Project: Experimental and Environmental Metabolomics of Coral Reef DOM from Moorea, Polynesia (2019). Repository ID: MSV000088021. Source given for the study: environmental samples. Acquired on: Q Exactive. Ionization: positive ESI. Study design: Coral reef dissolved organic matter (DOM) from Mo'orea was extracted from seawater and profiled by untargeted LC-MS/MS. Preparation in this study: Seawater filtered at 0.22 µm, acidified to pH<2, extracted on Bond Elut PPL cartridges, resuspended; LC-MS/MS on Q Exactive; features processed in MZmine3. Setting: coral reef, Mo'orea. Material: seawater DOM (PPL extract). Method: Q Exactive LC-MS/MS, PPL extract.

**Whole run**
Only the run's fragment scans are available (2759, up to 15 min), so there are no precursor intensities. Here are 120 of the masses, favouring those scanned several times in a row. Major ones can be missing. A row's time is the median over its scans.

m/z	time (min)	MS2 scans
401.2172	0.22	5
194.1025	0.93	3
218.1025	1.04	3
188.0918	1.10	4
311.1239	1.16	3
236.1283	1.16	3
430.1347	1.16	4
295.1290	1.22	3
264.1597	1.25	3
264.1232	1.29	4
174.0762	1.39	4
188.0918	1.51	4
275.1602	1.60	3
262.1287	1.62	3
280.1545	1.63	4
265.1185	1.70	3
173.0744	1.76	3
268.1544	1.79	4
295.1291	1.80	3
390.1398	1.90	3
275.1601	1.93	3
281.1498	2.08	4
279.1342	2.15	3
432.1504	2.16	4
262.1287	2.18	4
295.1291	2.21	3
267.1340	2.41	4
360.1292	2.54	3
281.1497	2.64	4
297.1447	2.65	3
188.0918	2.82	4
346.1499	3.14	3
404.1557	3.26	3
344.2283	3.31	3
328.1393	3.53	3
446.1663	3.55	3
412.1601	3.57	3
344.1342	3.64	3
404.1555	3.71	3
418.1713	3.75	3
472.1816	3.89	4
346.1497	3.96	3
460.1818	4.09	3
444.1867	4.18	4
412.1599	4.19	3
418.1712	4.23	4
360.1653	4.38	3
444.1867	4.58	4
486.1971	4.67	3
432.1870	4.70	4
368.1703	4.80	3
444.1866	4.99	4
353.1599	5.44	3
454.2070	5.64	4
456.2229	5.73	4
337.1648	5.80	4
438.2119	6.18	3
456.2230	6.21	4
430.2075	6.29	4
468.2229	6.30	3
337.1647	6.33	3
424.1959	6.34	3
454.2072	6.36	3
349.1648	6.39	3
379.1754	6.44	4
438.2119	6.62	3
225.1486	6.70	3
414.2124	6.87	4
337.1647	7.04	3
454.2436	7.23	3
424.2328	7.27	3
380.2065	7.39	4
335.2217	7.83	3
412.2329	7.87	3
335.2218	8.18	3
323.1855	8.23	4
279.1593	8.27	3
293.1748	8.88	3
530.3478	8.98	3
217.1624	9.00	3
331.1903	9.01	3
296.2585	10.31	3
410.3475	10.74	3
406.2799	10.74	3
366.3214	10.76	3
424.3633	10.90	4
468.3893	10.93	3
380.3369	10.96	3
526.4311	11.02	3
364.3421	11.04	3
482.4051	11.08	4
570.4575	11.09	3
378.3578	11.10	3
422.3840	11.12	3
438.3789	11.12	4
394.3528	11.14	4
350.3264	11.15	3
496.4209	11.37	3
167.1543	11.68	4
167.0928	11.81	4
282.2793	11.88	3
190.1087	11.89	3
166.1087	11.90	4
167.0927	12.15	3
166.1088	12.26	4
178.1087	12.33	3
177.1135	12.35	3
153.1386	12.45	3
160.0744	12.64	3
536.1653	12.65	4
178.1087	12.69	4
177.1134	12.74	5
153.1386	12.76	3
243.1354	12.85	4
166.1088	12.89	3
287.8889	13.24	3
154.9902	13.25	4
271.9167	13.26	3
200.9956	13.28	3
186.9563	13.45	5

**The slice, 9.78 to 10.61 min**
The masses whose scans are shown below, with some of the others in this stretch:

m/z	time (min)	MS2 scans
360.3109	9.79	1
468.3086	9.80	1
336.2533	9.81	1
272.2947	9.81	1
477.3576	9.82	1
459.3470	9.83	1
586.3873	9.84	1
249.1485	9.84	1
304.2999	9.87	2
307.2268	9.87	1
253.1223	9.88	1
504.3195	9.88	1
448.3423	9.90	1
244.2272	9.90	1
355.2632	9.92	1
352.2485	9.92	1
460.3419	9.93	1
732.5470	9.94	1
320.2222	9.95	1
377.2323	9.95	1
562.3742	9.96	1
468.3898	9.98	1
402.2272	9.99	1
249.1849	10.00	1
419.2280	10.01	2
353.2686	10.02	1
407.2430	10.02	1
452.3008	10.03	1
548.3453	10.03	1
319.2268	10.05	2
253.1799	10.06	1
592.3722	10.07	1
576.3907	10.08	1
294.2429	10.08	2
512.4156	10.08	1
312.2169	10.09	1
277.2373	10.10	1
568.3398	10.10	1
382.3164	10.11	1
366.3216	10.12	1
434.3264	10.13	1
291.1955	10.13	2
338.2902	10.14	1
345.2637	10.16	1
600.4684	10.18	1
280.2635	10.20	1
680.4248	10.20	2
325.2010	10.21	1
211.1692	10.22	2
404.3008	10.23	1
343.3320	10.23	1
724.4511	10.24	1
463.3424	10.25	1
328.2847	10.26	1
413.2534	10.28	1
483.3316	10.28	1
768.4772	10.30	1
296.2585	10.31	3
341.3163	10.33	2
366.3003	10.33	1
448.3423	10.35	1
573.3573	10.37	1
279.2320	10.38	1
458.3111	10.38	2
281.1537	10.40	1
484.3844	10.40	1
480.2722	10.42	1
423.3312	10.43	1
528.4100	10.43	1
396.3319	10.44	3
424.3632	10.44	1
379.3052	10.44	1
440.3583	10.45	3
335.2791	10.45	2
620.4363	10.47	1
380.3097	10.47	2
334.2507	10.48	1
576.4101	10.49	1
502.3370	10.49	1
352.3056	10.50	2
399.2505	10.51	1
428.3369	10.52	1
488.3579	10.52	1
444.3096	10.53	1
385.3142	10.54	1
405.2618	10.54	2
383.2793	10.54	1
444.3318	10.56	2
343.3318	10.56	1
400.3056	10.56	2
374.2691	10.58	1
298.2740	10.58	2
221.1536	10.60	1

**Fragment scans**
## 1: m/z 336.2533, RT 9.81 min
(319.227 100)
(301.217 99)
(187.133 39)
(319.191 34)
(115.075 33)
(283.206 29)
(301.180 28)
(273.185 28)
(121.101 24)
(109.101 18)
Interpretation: The ion is C20H34NO3+. Estimated probability 1.00.
Peak assignments:
319.227 C20H31O3+ (NH3 lost)
301.217 C20H29O2+ (H2O + NH3 lost)
283.206 C20H27O+ (2 H2O + NH3 lost)
273.185 C18H25O2+
187.133 C10H19O3+
121.101 C9H13+
115.075 C6H11O2+
109.101 C8H13+

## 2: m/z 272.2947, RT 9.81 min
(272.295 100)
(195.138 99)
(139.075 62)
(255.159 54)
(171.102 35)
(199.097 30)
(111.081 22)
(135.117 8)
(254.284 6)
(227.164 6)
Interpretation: The ion is C17H38NO+. A better scan would help confirm this. Much of the strong signal is not assigned to this ion.

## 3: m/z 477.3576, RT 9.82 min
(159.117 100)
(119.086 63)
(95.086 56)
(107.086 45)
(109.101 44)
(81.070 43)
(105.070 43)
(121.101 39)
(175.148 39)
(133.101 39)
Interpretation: Ion C29H49O5+, likely [M+H]+ of C29H48O5; structure open. Estimated probability 0.87.
Peak assignments:
175.148 C13H19+
159.117 C12H15+
133.101 C10H13+
121.101 C9H13+
119.086 C9H11+
109.101 C8H13+
107.086 C8H11+
105.070 C8H9+
95.086 C7H11+
81.070 C6H9+

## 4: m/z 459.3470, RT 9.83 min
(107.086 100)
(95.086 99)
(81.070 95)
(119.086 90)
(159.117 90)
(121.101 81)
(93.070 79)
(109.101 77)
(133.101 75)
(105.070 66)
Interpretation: Elutes with scan 3, and together they fit one molecule, C29H48O5, as [M+H]+ there and [M+H-H2O]+ here. The ion is then C29H47O4+.
Peak assignments:
159.117 C12H15+
133.101 C10H13+
121.101 C9H13+
119.086 C9H11+
109.101 C8H13+
107.086 C8H11+
105.070 C8H9+
95.086 C7H11+
93.070 C7H9+
81.070 C6H9+

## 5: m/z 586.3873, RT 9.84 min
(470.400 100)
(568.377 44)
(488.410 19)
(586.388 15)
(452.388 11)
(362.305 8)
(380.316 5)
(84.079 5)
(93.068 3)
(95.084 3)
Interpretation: Losses from the precursor: H2O to 568.377. Formula candidates: C33H57KNO5+, score 0.55. Top candidate: [M+K]+ of C33H57NO5. Under C33H57KNO5+: peaks explained: 568.377 C33H55KNO4+, 488.410 C31H54NO3+, 470.400 C31H52NO2+, 452.388 C31H50NO+, 380.316 C23H42NO3+, 362.305 C23H40NO2+. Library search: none.

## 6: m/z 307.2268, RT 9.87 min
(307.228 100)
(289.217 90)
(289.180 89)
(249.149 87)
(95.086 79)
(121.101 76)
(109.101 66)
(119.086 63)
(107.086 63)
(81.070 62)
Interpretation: The ion is C19H31O3+. Estimated probability 1.00.
Ranked candidates for C19H30O3 [M+H]+:
Oxandrolone, CC12COC(=O)CC1CCC1C2CCC2(C)C1CCC2(C)O: 15%
Xylarinorditerpene H, CC12CCOC1C1=CCC3C(C)(O)C(O)CCC3(C)C1CC2: 3%
not listed: 82%
Peak assignments:
307.228 precursor
289.217 C19H29O2+ (H2O lost)
249.149 C15H21O3+ (C4H10 lost)
121.101 C9H13+
119.086 C9H11+
109.101 C8H13+
107.086 C8H11+
95.086 C7H11+
81.070 C6H9+

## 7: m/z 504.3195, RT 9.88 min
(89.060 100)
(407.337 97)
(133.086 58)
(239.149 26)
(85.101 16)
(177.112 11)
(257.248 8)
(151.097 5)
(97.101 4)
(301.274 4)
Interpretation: Likely C12-alkyl-5-ethoxy-sulfate, CCCCCCCCCCCCOCCOCCOCCOCCOCCOS(=O)(=O)O or a close isomer (C22H46O9S, [M+NH4]+). Estimated probability 0.74.
Peak assignments:
407.337 C22H47O6+ (H3NO3S lost)
257.248 C16H33O2+
239.149 C10H23O6+
177.112 C8H17O4+
151.097 C6H15O4+
133.086 C6H13O3+
97.101 C7H13+
89.060 C4H9O2+
85.101 C6H13+

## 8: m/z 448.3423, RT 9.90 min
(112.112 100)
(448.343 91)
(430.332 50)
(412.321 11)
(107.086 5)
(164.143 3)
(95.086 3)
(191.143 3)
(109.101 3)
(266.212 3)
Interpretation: The ion is C27H46NO4+. Estimated probability 1.00.
Peak assignments:
448.343 precursor
430.332 C27H44NO3+ (H2O lost)
412.321 C27H42NO2+ (2 H2O lost)
112.112 C7H14N+
107.086 C8H11+

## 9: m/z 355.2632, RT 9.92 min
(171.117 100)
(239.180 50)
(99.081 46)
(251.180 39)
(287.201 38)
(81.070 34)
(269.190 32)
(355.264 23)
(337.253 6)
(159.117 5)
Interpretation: The ion is C24H35O2+. Estimated probability 1.00.
Peak assignments:
355.264 precursor
337.253 C24H33O+ (H2O lost)
287.201 C19H27O2+ (C5H8 lost)
269.190 C19H25O+ (C5H10O lost)
251.180 C19H23+
239.180 C18H23+
171.117 C13H15+
159.117 C12H15+
99.081 C6H11O+
81.070 C6H9+

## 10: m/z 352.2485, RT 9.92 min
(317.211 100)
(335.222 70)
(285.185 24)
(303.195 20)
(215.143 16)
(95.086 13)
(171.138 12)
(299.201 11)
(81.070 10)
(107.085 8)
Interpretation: Ion C20H34NO4+, likely [M+NH4]+ of C20H30O4; structure open. Estimated probability 0.99.
Peak assignments:
335.222 C20H31O4+ (NH3 lost)
317.211 C20H29O3+ (H2O + NH3 lost)
303.195 C19H27O3+
299.201 C20H27O2+ (2 H2O + NH3 lost)
285.185 C19H25O2+
171.138 C10H19O2+
107.085 C8H11+
95.086 C7H11+
81.070 C6H9+

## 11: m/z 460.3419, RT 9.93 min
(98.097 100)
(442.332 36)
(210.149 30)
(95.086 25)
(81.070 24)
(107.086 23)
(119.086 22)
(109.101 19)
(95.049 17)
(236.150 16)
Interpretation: Tentative composition C28H46NO4+. Estimated probability 0.74.
Peak assignments:
442.332 C28H44NO3+ (H2O lost)
210.149 C12H20NO2+
119.086 C9H11+
109.101 C8H13+
107.086 C8H11+
98.097 C6H12N+
95.086 C7H11+
95.049 C6H7O+
81.070 C6H9+

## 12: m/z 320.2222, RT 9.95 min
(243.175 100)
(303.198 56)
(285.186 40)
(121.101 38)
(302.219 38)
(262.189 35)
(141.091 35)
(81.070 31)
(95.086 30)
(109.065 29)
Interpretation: The ion is C19H30NO3+. Estimated probability 1.00.
Peak assignments:
243.175 C17H23O+ (C2H7NO2 lost)
141.091 C8H13O2+
121.101 C9H13+
109.065 C7H9O+
95.086 C7H11+
81.070 C6H9+

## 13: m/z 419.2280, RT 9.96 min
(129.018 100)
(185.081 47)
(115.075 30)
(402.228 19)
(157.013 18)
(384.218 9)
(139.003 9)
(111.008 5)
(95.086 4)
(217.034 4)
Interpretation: Ion C20H35O9+, likely [M+H]+ of C20H34O9; structure open. Estimated probability 0.98.
Ranked candidates for C20H34O9 [M+H]+:
CCCCOC(=O)COC(=O)CC(O)(CC(=O)OCCCC)C(=O)OCCCC: 9%
CCCCOC(=O)COC(=O)C(O)(CC(=O)OCCCC)CC(=O)OCCCC: 7%
not listed: 84%
Peak assignments:
185.081 C9H13O4+
157.013 C6H5O5+
129.018 C5H5O4+
115.075 C6H11O2+
111.008 C5H3O3+
95.086 C7H11+

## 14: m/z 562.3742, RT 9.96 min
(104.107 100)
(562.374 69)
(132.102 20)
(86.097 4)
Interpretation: Tentative composition C32H52NO7+. Estimated probability 0.85. Class: Glycerolipids.
Peak assignments:
562.374 precursor
132.102 C6H14NO2+
104.107 C5H14NO+
86.097 C5H12N+

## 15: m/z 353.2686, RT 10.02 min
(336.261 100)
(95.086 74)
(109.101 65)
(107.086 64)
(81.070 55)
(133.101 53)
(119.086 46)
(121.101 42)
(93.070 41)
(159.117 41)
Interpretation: Ion C21H37O4+, likely [M+H]+ of C21H36O4; structure open. Estimated probability 0.90.
Peak assignments:
159.117 C12H15+
133.101 C10H13+
121.101 C9H13+
119.086 C9H11+
109.101 C8H13+
107.086 C8H11+
95.086 C7H11+
93.070 C7H9+
81.070 C6H9+

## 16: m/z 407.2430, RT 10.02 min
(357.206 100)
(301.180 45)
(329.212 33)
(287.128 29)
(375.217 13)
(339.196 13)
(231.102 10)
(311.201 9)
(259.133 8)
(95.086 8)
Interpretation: Ion C23H35O6+, likely [M+H]+ of C23H34O6; structure open. Estimated probability 0.90.
Peak assignments:
375.217 C22H31O5+ (CH4O lost)
357.206 C22H29O4+
339.196 C22H27O3+
329.212 C21H29O3+ (C2H6O3 lost)
311.201 C21H27O2+
301.180 C19H25O3+
259.133 C16H19O3+
231.102 C14H15O3+
95.086 C7H11+

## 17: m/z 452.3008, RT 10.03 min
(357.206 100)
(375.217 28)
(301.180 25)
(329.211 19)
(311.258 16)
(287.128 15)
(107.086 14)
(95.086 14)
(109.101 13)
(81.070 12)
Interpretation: Tentative composition C25H42NO6+. Estimated probability 0.85.
Peak assignments:
375.217 C22H31O5+
357.206 C22H29O4+
311.258 C19H35O3+
109.101 C8H13+
107.086 C8H11+
95.086 C7H11+
81.070 C6H9+

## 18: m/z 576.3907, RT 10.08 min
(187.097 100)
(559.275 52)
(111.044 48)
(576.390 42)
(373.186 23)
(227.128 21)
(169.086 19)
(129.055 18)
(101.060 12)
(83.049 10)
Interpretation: Fragments with one fitting formula: 169.086 C9H13O3+, 129.055 C6H9O3+, 111.044 C6H7O2+, 101.060 C5H9O2+, 83.049 C5H7O+. No confident formula. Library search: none.

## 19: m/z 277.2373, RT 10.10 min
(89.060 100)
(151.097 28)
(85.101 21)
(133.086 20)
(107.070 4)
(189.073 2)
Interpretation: The ion is C15H33O4+. Estimated probability 1.00.
Peak assignments:
151.097 C6H15O4+
107.070 C4H11O3+
85.101 C6H13+

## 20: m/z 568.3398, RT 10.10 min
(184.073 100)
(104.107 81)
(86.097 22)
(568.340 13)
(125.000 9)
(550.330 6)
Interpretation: Lipid: LPC 22:6 (C30H50NO7P, [M+H]+).
Peak assignments:
568.340 precursor
550.330 C30H49NO6P+ (H2O lost)
184.073 C5H15NO4P+
125.000 C2H6O4P+
104.107 C5H14NO+
86.097 C5H12N+

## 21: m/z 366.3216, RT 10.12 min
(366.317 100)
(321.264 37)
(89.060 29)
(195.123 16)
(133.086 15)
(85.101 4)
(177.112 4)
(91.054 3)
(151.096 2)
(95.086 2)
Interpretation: Losses from the precursor: C2H7N to 321.264. Fragments with one fitting formula: 133.086 C6H13O3+, 95.086 C7H11+, 91.054 C7H7+, 89.060 C4H9O2+, 85.101 C6H13+. No confident formula. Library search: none.

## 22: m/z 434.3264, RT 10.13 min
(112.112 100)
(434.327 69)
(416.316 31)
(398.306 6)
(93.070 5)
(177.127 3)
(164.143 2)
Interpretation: The ion is C26H44NO4+. Estimated probability 1.00.
Peak assignments:
434.327 precursor
416.316 C26H42NO3+ (H2O lost)
398.306 C26H40NO2+ (2 H2O lost)
112.112 C7H14N+
93.070 C7H9+

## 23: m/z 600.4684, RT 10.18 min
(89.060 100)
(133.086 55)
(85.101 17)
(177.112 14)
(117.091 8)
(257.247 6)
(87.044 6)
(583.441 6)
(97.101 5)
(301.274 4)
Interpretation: The ion is C30H66NO10+. Estimated probability 1.00.
Peak assignments:
583.441 C30H63O10+ (NH3 lost)
301.274 C18H37O3+
257.247 C16H33O2+
177.112 C8H17O4+
133.086 C6H13O3+
117.091 C6H13O2+
97.101 C7H13+
89.060 C4H9O2+
87.044 C4H7O2+
85.101 C6H13+

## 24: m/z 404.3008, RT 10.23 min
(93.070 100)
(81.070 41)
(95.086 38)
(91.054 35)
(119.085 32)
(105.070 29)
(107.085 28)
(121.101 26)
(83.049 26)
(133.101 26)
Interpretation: Tentative composition C21H42NO6+. Estimated probability 0.76.
Peak assignments:
133.101 C10H13+
121.101 C9H13+
119.085 C9H11+
107.085 C8H11+
105.070 C8H9+
95.086 C7H11+
93.070 C7H9+
91.054 C7H7+
83.049 C5H7O+
81.070 C6H9+

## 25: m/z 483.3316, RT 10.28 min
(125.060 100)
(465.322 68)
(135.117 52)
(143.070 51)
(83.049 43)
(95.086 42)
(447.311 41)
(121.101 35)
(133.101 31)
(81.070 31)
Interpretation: The ion is C27H47O7+. Estimated probability 0.99.
Peak assignments:
465.322 C27H45O6+ (H2O lost)
447.311 C27H43O5+ (2 H2O lost)
143.070 C7H11O3+
135.117 C10H15+
133.101 C10H13+
125.060 C7H9O2+
121.101 C9H13+
95.086 C7H11+
83.049 C5H7O+
81.070 C6H9+

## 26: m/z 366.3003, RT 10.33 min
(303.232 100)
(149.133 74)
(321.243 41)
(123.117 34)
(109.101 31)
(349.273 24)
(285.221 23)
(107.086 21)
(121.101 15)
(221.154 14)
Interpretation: The ion is C22H40NO3+. Estimated probability 1.00.
Peak assignments:
349.273 C22H37O3+ (NH3 lost)
321.243 C20H33O3+ (C2H7N lost)
303.232 C20H31O2+
285.221 C20H29O+
221.154 C14H21O2+
149.133 C11H17+
123.117 C9H15+
121.101 C9H13+
109.101 C8H13+
107.086 C8H11+

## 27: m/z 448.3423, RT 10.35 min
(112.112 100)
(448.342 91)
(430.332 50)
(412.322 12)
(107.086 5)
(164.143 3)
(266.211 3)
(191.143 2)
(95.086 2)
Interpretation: The ion is C27H46NO4+. Estimated probability 1.00. Class: Steroids and steroid derivatives.
Peak assignments:
448.342 precursor
430.332 C27H44NO3+ (H2O lost)
412.322 C27H42NO2+ (2 H2O lost)
112.112 C7H14N+
107.086 C8H11+

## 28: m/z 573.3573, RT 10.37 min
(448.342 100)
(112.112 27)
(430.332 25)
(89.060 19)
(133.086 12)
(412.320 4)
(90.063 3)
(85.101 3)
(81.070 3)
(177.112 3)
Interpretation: Fragments with one fitting formula: 133.086 C6H13O3+, 112.112 C7H14N+, 89.060 C4H9O2+. Formula candidates: C29H53N2O7S+, score 0.14. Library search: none.

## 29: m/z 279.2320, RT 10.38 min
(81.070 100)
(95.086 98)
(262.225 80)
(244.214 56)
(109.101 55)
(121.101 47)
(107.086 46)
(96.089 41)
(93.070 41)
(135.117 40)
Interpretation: The ion is C18H31O2+. Estimated probability 1.00.
Peak assignments:
135.117 C10H15+
121.101 C9H13+
109.101 C8H13+
107.086 C8H11+
95.086 C7H11+
93.070 C7H9+
81.070 C6H9+

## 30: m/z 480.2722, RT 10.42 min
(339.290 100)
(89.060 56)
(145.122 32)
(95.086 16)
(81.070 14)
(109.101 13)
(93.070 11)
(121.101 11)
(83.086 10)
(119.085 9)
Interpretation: Tentative composition C24H43KNO6+. Another ion of the same compound would help confirm this. Estimated probability 0.59.
Peak assignments:
339.290 C21H39O3+
145.122 C8H17O2+
121.101 C9H13+
119.085 C9H11+
109.101 C8H13+
95.086 C7H11+
93.070 C7H9+
83.086 C6H11+
81.070 C6H9+

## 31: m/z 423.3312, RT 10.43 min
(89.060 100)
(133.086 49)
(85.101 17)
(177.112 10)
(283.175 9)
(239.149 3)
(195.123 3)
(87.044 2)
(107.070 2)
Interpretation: [M+H]+ of C22H46O7; a weak lead is CCCCCCCCCCOCCOCCOCCOCCOCCOCCO or something close to it. Estimated probability 0.63. Class: Organooxygen compounds.
Peak assignments:
283.175 C12H27O7+
177.112 C8H17O4+
133.086 C6H13O3+
89.060 C4H9O2+
85.101 C6H13+

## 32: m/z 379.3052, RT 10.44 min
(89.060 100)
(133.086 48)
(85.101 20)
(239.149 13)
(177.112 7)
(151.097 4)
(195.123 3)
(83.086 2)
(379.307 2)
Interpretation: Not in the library, but it fragments like Laureth-5 (CCCCCCCCCCCCOCCOCCOCCOCCOCCO) offset by -28.0313 = -C2H4. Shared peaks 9, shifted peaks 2. That gives C20H42O6 ([M+H]+). Reads as C2H4 fewer (chain two carbons shorter). The scaffold is a hypothesis.
Peak assignments:
379.307 precursor
239.149 C10H23O6+
195.123 C8H19O5+
177.112 C8H17O4+
151.097 C6H15O4+
133.086 C6H13O3+
89.060 C4H9O2+
85.101 C6H13+
83.086 C6H11+

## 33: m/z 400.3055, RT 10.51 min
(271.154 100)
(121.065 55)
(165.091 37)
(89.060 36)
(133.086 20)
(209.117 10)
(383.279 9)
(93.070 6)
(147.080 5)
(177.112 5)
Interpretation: Likely Triton X-45(n=4), CC(C)(C)CC(C)(C)c1ccc(OCCOCCOCCOCCO)cc1 (C22H38O5, [M+NH4]+). Estimated probability 0.79.
Ranked candidates for C22H38O5 [M+NH4]+:
Triton X-45(n=4), CC(C)(C)CC(C)(C)c1ccc(OCCOCCOCCOCCO)cc1: 79%
not listed: 21%
Peak assignments:
383.279 C22H39O5+ (NH3 lost)
271.154 C14H23O5+ from *c1ccc(OCCOCCOCCOCCO)cc1
209.117 C12H17O3+
165.091 C10H13O2+
147.080 C10H11O+
121.065 C8H9O+
93.070 C7H9+

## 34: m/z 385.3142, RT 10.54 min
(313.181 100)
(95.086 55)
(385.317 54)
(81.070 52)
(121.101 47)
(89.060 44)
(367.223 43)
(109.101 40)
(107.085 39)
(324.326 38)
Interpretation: Tentative composition C22H42NO4+. What was isolated is the M+1 isotope of that ion. Estimated probability 0.65.

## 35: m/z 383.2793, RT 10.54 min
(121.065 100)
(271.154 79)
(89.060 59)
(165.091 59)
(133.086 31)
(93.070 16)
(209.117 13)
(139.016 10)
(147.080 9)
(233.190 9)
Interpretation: Elutes with scan 33, and together they fit one molecule, C22H38O5, as [M+NH4]+ there and [M+H]+ here. That would make the ion C22H39O5+.
Peak assignments:
271.154 C14H23O5+
233.190 C16H25O+
209.117 C12H17O3+
165.091 C10H13O2+
147.080 C10H11O+
121.065 C8H9O+
93.070 C7H9+

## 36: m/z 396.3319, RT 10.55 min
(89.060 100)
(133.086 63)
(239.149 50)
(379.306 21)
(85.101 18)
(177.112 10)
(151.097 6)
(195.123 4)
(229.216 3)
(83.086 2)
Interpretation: Elutes with scan 32, and the two masses fit one molecule, C20H42O6, as [M+H]+ there and [M+NH4]+ here. [M+NH4]+ of C20H42O6; a weak lead is 2-[2-[2-[2-(2-decoxyethoxy)ethoxy]ethoxy]ethoxy]ethanol, CCCCCCCCCCOCCOCCOCCOCCOCCO or something close to it. Estimated probability 0.51.
Peak assignments:
379.306 C20H43O6+ (NH3 lost)
239.149 C10H23O6+
195.123 C8H19O5+
177.112 C8H17O4+
151.097 C6H15O4+
133.086 C6H13O3+
89.060 C4H9O2+
85.101 C6H13+

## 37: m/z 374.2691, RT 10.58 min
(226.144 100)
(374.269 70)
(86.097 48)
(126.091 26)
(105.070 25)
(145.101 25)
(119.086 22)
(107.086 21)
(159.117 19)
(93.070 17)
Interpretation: Ion C23H36NO3+, likely [M+H]+ of C23H35NO3; structure open. Estimated probability 0.86.
Peak assignments:
374.269 precursor
226.144 C12H20NO3+
159.117 C12H15+
145.101 C11H13+
126.091 C7H12NO+
119.086 C9H11+
107.086 C8H11+
105.070 C8H9+
93.070 C7H9+
86.097 C5H12N+

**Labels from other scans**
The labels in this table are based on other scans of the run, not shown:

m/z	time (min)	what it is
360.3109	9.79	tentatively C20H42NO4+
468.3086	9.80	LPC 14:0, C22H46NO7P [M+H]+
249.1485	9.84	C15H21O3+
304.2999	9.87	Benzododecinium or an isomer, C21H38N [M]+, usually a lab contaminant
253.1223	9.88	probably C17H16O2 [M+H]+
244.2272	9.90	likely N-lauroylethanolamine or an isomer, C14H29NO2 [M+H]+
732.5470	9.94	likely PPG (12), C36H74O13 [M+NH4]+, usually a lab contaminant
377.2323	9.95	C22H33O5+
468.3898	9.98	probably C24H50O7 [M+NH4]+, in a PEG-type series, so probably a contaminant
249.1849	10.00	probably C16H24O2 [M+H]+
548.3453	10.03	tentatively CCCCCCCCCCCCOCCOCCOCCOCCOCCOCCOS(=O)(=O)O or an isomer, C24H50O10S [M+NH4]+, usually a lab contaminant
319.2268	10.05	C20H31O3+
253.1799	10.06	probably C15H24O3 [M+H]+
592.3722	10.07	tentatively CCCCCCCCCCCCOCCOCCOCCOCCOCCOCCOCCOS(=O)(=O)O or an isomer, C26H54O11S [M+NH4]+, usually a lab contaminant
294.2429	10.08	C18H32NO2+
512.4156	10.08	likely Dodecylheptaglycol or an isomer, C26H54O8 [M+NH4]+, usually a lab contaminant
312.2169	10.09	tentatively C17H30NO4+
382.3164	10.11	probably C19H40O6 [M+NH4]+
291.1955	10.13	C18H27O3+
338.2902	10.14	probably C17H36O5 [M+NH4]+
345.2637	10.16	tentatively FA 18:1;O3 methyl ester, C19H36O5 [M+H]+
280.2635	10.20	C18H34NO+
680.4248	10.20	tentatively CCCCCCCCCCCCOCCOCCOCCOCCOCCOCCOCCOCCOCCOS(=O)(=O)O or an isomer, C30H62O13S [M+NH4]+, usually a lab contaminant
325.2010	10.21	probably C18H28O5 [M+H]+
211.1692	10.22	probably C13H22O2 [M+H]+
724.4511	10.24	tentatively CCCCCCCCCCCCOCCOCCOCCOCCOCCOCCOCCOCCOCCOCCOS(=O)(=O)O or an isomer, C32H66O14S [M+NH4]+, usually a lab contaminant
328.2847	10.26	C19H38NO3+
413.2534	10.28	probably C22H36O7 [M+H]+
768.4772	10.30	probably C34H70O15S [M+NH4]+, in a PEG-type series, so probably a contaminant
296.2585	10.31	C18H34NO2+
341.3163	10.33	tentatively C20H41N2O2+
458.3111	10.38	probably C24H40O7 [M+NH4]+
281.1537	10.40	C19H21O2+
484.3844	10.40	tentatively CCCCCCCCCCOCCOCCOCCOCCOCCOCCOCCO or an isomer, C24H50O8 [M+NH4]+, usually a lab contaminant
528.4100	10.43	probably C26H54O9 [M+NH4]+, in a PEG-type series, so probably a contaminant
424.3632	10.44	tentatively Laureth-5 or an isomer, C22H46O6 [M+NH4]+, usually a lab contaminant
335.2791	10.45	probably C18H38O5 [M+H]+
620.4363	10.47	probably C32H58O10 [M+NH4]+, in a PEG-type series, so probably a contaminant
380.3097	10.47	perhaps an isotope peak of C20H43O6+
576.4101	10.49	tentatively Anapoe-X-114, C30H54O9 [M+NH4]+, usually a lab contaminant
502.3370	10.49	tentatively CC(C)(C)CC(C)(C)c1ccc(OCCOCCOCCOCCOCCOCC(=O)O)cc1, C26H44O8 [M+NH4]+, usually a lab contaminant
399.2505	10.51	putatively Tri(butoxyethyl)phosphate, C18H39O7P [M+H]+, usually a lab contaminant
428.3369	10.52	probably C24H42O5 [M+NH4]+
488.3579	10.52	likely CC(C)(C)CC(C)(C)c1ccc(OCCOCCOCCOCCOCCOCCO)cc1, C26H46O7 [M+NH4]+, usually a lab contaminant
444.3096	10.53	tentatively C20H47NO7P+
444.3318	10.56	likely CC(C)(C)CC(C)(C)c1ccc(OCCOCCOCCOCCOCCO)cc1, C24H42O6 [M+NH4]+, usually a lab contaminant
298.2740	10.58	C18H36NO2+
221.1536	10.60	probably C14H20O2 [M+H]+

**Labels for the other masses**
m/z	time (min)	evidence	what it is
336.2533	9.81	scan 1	C20H34NO3+
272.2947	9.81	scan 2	probably C17H38NO+ (the spectrum may be mixed)
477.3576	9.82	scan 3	probably C29H48O5 [M+H]+
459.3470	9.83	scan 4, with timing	probably [M+H-H2O]+ of the molecule that gives 477.3576 (C29H48O5)
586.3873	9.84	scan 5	unknown
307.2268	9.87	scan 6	C19H31O3+
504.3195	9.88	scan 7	likely C12-alkyl-5-ethoxy-sulfate or an isomer, C22H46O9S [M+NH4]+, usually a lab contaminant
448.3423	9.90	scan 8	C27H46NO4+
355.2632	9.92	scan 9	C24H35O2+
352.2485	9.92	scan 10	probably C20H30O4 [M+NH4]+
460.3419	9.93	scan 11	tentatively C28H46NO4+
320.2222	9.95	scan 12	C19H30NO3+
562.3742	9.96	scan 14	tentatively C32H52NO7+
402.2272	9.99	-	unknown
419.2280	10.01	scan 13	probably C20H34O9 [M+H]+
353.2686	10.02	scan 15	probably C21H36O4 [M+H]+
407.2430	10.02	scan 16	probably C23H34O6 [M+H]+
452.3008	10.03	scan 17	tentatively C25H42NO6+
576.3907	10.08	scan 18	unknown
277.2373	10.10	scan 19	C15H33O4+
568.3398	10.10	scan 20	LPC 22:6, C30H50NO7P [M+H]+
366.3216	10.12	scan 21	unknown
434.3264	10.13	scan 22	C26H44NO4+
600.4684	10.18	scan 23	C30H66NO10+, in a PEG-type series, so probably a contaminant
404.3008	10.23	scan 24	tentatively C21H42NO6+
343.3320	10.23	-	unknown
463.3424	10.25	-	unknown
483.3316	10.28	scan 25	C27H47O7+
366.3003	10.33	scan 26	C22H40NO3+
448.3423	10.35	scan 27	C27H46NO4+
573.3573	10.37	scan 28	unknown
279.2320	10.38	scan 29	C18H31O2+
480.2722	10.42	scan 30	tentatively C24H43KNO6+
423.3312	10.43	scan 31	tentatively CCCCCCCCCCOCCOCCOCCOCCOCCOCCO or an isomer, C22H46O7 [M+H]+, usually a lab contaminant
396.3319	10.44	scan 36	tentatively 2-[2-[2-[2-(2-decoxyethoxy)ethoxy]ethoxy]ethoxy]ethanol or an isomer, C20H42O6 [M+NH4]+, usually a lab contaminant
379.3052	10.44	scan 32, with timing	probably [M+H]+ of the molecule that gives 396.3319 (C20H42O6), usually a lab contaminant
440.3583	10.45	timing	probably [M+NH4]+ of the molecule that gives 423.3312 (tentatively CCCCCCCCCCOCCOCCOCCOCCOCCOCCO or an isomer), usually a lab contaminant
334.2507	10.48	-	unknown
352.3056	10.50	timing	probably [M+NH4]+ of the molecule that gives 335.2791 (C18H38O5)
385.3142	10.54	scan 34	perhaps an isotope peak of C22H42NO4+
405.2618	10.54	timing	probably [M+Na]+ of the molecule that gives 400.3056 (likely Triton X-45(n=4)), usually a lab contaminant
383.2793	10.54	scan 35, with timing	probably [M+H]+ of the molecule that gives 400.3056 (likely Triton X-45(n=4)), usually a lab contaminant
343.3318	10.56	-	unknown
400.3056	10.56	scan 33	likely Triton X-45(n=4), C22H38O5 [M+NH4]+, usually a lab contaminant
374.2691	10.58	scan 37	probably C23H35NO3 [M+H]+

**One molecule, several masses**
- At 9.82 min, 2 masses probably come from one molecule, C29H48O5: 477.3576 [M+H]+ and 459.3470 [M+H-H2O]+.
- At 10.43 min, 2 masses probably come from one molecule, tentatively CCCCCCCCCCOCCOCCOCCOCCOCCOCCO or an isomer (C22H46O7), usually a lab contaminant: 423.3312 [M+H]+ and 440.3583 [M+NH4]+.
- At 10.44 min, 2 masses probably come from one molecule, tentatively 2-[2-[2-[2-(2-decoxyethoxy)ethoxy]ethoxy]ethoxy]ethanol or an isomer (C20H42O6), usually a lab contaminant: 396.3319 [M+NH4]+ and 379.3052 [M+H]+.
- At 10.45 min, 2 masses probably come from one molecule, C18H38O5: 335.2791 [M+H]+ and 352.3056 [M+NH4]+.
- At 10.56 min, 3 masses probably come from one molecule, likely Triton X-45(n=4) (C22H38O5), usually a lab contaminant: 400.3056 [M+NH4]+, 383.2793 [M+H]+ and 405.2618 [M+Na]+.